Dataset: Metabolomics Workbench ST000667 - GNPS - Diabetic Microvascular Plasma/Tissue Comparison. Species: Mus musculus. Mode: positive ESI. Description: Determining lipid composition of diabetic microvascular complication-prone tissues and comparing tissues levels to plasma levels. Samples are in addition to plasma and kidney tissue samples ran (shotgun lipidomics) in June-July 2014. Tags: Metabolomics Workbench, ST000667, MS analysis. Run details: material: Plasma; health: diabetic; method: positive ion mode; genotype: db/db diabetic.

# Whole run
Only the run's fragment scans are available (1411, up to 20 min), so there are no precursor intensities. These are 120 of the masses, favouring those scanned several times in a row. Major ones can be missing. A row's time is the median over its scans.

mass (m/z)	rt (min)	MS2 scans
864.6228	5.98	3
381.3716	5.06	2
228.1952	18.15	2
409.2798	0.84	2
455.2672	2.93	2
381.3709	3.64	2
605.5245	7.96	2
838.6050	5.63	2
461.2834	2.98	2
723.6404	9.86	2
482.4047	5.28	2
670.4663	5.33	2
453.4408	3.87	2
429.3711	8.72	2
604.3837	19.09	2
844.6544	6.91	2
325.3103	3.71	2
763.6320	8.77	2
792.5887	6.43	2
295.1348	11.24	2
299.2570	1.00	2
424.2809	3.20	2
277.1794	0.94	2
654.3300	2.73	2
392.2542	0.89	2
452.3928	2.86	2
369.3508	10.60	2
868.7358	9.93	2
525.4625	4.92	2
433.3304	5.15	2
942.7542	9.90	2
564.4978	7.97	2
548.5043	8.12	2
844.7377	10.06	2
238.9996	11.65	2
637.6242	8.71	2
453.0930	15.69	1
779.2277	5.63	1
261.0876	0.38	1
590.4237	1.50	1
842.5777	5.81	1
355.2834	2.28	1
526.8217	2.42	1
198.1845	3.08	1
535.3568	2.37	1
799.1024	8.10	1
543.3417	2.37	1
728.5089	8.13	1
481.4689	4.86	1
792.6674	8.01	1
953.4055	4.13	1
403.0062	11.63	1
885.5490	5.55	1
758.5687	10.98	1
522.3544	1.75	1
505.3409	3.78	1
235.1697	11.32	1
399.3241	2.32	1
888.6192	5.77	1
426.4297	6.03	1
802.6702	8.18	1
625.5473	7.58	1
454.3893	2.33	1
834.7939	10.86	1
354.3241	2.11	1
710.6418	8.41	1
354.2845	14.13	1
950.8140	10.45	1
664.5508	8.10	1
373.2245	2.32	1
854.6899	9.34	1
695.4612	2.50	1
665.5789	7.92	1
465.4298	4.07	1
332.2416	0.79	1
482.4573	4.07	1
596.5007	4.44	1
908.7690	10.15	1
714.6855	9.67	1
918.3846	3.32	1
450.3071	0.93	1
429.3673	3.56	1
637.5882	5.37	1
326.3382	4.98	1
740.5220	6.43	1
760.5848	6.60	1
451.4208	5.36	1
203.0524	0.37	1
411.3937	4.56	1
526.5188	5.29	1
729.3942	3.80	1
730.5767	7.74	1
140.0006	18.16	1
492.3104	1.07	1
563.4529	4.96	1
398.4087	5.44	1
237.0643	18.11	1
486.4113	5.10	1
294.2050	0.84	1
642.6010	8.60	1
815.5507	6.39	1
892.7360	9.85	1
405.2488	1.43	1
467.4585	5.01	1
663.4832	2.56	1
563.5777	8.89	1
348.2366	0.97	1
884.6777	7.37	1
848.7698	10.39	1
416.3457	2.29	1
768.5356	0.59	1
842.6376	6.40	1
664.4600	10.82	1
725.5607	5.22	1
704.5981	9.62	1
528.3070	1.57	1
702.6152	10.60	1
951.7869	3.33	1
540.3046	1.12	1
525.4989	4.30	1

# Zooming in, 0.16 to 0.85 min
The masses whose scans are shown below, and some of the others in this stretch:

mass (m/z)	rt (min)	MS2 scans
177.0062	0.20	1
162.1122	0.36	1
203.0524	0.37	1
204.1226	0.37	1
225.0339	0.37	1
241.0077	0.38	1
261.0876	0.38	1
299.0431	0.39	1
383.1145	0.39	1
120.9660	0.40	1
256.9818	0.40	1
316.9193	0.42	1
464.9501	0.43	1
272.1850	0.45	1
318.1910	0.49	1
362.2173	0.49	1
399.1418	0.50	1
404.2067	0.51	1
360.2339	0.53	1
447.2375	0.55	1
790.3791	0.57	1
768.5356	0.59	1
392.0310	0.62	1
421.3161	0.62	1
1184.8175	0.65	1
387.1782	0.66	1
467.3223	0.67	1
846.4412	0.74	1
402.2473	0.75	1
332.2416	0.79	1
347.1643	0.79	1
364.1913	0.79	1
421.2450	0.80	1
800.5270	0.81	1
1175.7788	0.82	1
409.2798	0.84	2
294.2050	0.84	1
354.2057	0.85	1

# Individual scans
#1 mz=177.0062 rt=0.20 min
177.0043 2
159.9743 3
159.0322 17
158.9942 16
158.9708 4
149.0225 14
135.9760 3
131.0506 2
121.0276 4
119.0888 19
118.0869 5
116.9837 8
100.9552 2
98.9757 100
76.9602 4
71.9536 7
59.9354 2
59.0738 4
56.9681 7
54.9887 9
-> Likely metal adduct ion. Confidence 0.59.

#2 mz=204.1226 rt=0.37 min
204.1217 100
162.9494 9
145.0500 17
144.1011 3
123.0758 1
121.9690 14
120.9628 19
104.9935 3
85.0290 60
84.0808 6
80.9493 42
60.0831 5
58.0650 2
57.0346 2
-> Losses from the precursor: C3H9N to 145.0500. Low-mass fragments fit 85.0290 C4H5O2+, 84.0808 C5H10N+. No formula scored well. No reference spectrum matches.

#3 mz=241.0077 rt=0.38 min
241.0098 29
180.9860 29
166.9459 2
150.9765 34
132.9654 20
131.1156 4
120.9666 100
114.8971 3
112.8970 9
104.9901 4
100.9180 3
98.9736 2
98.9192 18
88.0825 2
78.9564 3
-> Likely inorganic or metal-containing ion. Confidence 0.80.

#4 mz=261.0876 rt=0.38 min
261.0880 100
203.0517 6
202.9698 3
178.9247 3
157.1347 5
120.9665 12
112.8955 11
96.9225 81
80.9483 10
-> Likely inorganic or metal-containing ion. Confidence 0.80.

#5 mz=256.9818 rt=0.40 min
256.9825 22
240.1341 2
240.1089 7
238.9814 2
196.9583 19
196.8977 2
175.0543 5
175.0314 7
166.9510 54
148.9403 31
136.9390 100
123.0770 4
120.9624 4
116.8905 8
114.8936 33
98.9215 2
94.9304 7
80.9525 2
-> Likely inorganic or metal-containing ion. Confidence 0.80.

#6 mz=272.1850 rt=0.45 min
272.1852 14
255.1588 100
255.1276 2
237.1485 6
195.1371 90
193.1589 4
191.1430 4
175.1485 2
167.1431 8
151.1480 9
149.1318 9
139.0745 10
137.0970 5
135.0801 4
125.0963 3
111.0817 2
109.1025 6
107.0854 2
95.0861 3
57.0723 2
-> Ion formula C14H26NO4+; adduct and structure open. Confidence 1.00.
Annotated peaks:
- 109.1025 = C8H13+
- 135.0801 = C9H11O+
- 137.0970 = C9H13O+
- 149.1318 = C11H17+
- 151.1480 = C11H19+
- 167.1431 = C11H19O+
- 193.1589 = C13H21O+
- 195.1371 = C12H19O2+
- 237.1485 = C14H21O3+
- 255.1588 = C14H23O4+
- 272.1852 = precursor

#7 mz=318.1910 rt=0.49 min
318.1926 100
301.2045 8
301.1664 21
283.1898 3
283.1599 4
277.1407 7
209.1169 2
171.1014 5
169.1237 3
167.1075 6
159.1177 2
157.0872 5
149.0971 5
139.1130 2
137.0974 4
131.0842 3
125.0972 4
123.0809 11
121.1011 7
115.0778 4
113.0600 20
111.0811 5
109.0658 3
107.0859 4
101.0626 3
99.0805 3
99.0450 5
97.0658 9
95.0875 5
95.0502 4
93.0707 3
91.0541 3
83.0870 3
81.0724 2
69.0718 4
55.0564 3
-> Level 4: C15H24O6 | [M+NH4]+.
Annotated peaks:
- 91.0541 = C7H7+
- 93.0707 = C7H9+
- 95.0502 = C6H7O+
- 97.0658 = C6H9O+
- 99.0450 = C5H7O2+
- 99.0805 = C6H11O+
- 107.0859 = C8H11+
- 109.0658 = C7H9O+
- 111.0811 = C7H11O+
- 113.0600 = C6H9O2+
- 121.1011 = C9H13+
- 123.0809 = C8H11O+
- 125.0972 = C8H13O+
- 137.0974 = C9H13O+
- 139.1130 = C9H15O+
- 149.0971 = C10H13O+
- 157.0872 = C8H13O3+
- 159.1177 = C12H15+
- 167.1075 = C10H15O2+
- 169.1237 = C10H17O2+
- 171.1014 = C9H15O3+
- 209.1169 = C12H17O3+
- 301.1664 = C15H25O6+
- 318.1926 = precursor

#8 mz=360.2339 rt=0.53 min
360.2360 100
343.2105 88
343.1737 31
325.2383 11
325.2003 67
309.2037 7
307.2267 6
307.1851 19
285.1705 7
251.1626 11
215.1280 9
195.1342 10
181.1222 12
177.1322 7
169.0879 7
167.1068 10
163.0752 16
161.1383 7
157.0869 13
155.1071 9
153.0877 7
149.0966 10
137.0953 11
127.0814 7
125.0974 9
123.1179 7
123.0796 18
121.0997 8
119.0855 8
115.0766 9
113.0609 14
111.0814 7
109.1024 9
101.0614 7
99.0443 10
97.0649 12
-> Losses from the precursor: NH3 to 343.2105. Low-mass fragments fit 157.0869 C8H13O3+, 125.0974 C8H13O+, 123.1179 C9H15+, 119.0855 C9H11+, 115.0766 C6H11O2+, 113.0609 C6H9O2+, 111.0814 C7H11O+, 109.1024 C8H13+. No formula scored well. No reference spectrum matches.

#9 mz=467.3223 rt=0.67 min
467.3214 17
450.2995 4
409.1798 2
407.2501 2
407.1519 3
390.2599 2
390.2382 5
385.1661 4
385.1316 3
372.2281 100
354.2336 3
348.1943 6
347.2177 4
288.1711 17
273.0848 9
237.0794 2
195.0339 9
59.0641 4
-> Ranked ion formulas (unconfirmed): C24H43N4O5+ 0.44. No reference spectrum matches.

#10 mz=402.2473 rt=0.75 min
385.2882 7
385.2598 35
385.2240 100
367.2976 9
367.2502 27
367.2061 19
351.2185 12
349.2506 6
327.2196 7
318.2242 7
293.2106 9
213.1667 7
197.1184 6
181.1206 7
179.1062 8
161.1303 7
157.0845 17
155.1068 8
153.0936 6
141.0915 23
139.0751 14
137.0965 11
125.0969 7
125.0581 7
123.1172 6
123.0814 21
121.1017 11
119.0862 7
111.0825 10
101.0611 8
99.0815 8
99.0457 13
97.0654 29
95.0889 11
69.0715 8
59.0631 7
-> Losses from the precursor: NH3 to 385.2240. Low-mass fragments fit 125.0969 C8H13O+, 123.1172 C9H15+, 123.0814 C8H11O+, 121.1017 C9H13+, 119.0862 C9H11+, 99.0815 C6H11O+, 97.0654 C6H9O+. No formula scored well. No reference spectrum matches.

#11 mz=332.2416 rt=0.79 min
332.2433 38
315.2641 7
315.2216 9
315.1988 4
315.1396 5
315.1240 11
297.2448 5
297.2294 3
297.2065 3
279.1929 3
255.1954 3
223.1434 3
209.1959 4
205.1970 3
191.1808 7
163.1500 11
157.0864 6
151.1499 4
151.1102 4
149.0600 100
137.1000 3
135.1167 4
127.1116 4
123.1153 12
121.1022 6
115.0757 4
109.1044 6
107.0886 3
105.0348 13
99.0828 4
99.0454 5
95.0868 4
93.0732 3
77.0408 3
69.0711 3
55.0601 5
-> Low-mass fragments fit 121.1022 C9H13+, 99.0454 C5H7O2+. Ranked ion formulas (unconfirmed): C17H34NO5+ 0.30. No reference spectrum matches.

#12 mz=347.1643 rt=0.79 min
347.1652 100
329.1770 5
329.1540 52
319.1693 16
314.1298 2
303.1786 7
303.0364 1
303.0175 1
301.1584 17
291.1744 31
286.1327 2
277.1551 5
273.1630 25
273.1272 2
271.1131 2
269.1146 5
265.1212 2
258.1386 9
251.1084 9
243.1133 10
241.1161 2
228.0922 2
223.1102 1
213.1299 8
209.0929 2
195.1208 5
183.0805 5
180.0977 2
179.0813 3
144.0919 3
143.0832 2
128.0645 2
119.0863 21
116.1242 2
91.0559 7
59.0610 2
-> Ion formula C23H23O3+; adduct and structure open. Confidence 0.98.
Annotated peaks:
- 119.0863 = C9H11+
- 183.0805 = C13H11O+
- 251.1084 = C17H15O2+
- 271.1131 = C20H15O+
- 273.1630 = C21H21+
- 291.1744 = C21H23O+
- 301.1584 = C22H21O+
- 319.1693 = C22H23O2+
- 329.1540 = C23H21O2+
- 347.1652 = precursor

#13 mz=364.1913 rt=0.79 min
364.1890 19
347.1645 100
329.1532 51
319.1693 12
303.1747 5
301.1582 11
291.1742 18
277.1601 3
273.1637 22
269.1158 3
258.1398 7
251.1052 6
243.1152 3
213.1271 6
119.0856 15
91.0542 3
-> Ion formula C23H26NO3+; adduct and structure open. Confidence 0.98.
Annotated peaks:
- 119.0856 = C9H11+
- 213.1271 = C15H17O+
- 273.1637 = C21H21+
- 291.1742 = C21H23O+
- 301.1582 = C22H21O+
- 303.1747 = C22H23O+
- 319.1693 = C22H23O2+
- 329.1532 = C23H21O2+
- 347.1645 = C23H23O3+
- 364.1890 = precursor

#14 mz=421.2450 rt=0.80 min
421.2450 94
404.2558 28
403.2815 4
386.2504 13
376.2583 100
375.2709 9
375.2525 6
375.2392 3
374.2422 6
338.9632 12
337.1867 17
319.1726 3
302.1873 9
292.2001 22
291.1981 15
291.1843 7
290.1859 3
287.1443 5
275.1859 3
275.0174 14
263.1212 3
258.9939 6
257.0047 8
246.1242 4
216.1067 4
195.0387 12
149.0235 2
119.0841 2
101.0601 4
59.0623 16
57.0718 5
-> Best ion formula, uncertain: C21H33N4O5+. This ion alone may not settle the call.

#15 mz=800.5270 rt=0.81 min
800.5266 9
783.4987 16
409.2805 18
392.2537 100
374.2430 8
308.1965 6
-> C42H70N7O8+; most likely C21H33N3O4 as [2M+NH4]+. No structure assigned. This ion alone may not settle the call. Confidence 0.78.
Annotated peaks:
- 308.1965 = C16H26N3O3+
- 783.4987 = C42H67N6O8+
- 800.5266 = precursor

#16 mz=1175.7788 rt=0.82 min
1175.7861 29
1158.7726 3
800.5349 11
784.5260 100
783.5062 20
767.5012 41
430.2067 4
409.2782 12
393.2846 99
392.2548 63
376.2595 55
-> Best ion formula, uncertain: C58H103N12O13+. Confidence 0.64.
Possible structures for C58H102N12O13 [M+H]+ (probability):
- Trichorozin-III, CCC(C)C(NC(=O)C(CC(N)=O)NC(=O)C(C)(C)NC(C)=O)C(=O)NC(CC(C)C)C(=O)NC(C)(C)C(=O)N1CCCC1C(=O)NC(C(=O)NC(CC(C)C)C(=O)NC(C)(C)C(=O)N1CCCC1C(=O)NC(CO)CC(C)C)C(C)CC (0.06)
- Hypomurocin A-4, CCC(C)C(NC(=O)C(CCC(N)=O)NC(=O)C(C)(C)NC(C)=O)C(=O)NC(C(=O)NC(C)(C)C(=O)N1CCCC1C(=O)NC(CC(C)C)C(=O)NC(CC(C)C)C(=O)NC(C)(C)C(=O)N1CCCC1C(=O)NC(CO)CC(C)C)C(C)C (0.06)
- Hypomurocin A-2, CCC(C)(NC(C)=O)C(=O)NC(CCC(N)=O)C(=O)NC(C(=O)NC(C(=O)NC(C)(C)C(=O)N1CCCC1C(=O)NC(CC(C)C)C(=O)NC(CC(C)C)C(=O)NC(C)(C)C(=O)N1CCCC1C(=O)NC(CO)CC(C)C)C(C)C)C(C)C (0.06)
- CCC(C)C(NC(=O)C(CC(N)=O)NC(=O)C(C)(C)NC(C)=O)C(=O)NC(C(=O)NC(C)(C)C(=O)N1CCCC1C(=O)NC(CC(C)C)C(=O)NC(CC(C)C)C(=O)NC(C)(C)C(=O)N1CCCC1C(=O)NC(CO)CC(C)C)C(C)CC (0.04)
- none of these (0.78)

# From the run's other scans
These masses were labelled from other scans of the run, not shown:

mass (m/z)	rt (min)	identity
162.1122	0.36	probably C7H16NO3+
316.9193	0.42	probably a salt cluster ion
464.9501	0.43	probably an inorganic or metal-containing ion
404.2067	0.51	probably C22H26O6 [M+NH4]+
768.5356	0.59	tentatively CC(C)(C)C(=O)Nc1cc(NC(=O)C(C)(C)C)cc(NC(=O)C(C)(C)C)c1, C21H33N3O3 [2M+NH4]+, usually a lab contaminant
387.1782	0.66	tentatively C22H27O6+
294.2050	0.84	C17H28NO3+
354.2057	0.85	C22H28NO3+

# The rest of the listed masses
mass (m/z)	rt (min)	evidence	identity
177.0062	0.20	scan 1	probably a metal adduct ion
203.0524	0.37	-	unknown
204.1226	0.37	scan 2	unknown
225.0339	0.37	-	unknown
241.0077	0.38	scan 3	probably an inorganic or metal-containing ion
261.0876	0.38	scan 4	probably an inorganic or metal-containing ion
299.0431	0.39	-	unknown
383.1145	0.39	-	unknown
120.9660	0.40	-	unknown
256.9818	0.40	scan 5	probably an inorganic or metal-containing ion
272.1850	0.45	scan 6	C14H26NO4+
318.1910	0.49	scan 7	probably C15H24O6 [M+NH4]+
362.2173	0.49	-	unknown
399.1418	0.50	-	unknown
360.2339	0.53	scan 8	unknown
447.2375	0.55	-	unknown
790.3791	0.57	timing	probably [2M+NH4]+ of the molecule that gives 404.2067 (C22H26O6)
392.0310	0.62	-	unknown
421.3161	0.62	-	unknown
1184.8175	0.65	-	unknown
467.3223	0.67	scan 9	unknown
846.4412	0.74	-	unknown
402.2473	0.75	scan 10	unknown
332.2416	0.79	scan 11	unknown
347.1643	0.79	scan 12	C23H23O3+
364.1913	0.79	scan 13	C23H26NO3+
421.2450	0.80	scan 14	tentatively C21H33N4O5+
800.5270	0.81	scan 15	probably C21H33N3O4 [2M+NH4]+
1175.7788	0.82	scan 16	tentatively C58H103N12O13+
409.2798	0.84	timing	probably [M+NH4]+ of the molecule that gives 800.5270 (C21H33N3O4)

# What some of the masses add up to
- At 0.51 min, 2 masses probably come from one molecule, C22H26O6: 404.2067 [M+NH4]+ and 790.3791 [2M+NH4]+.
- At 0.81 min, 2 masses probably come from one molecule, C21H33N3O4: 800.5270 [2M+NH4]+ and 409.2798 [M+NH4]+.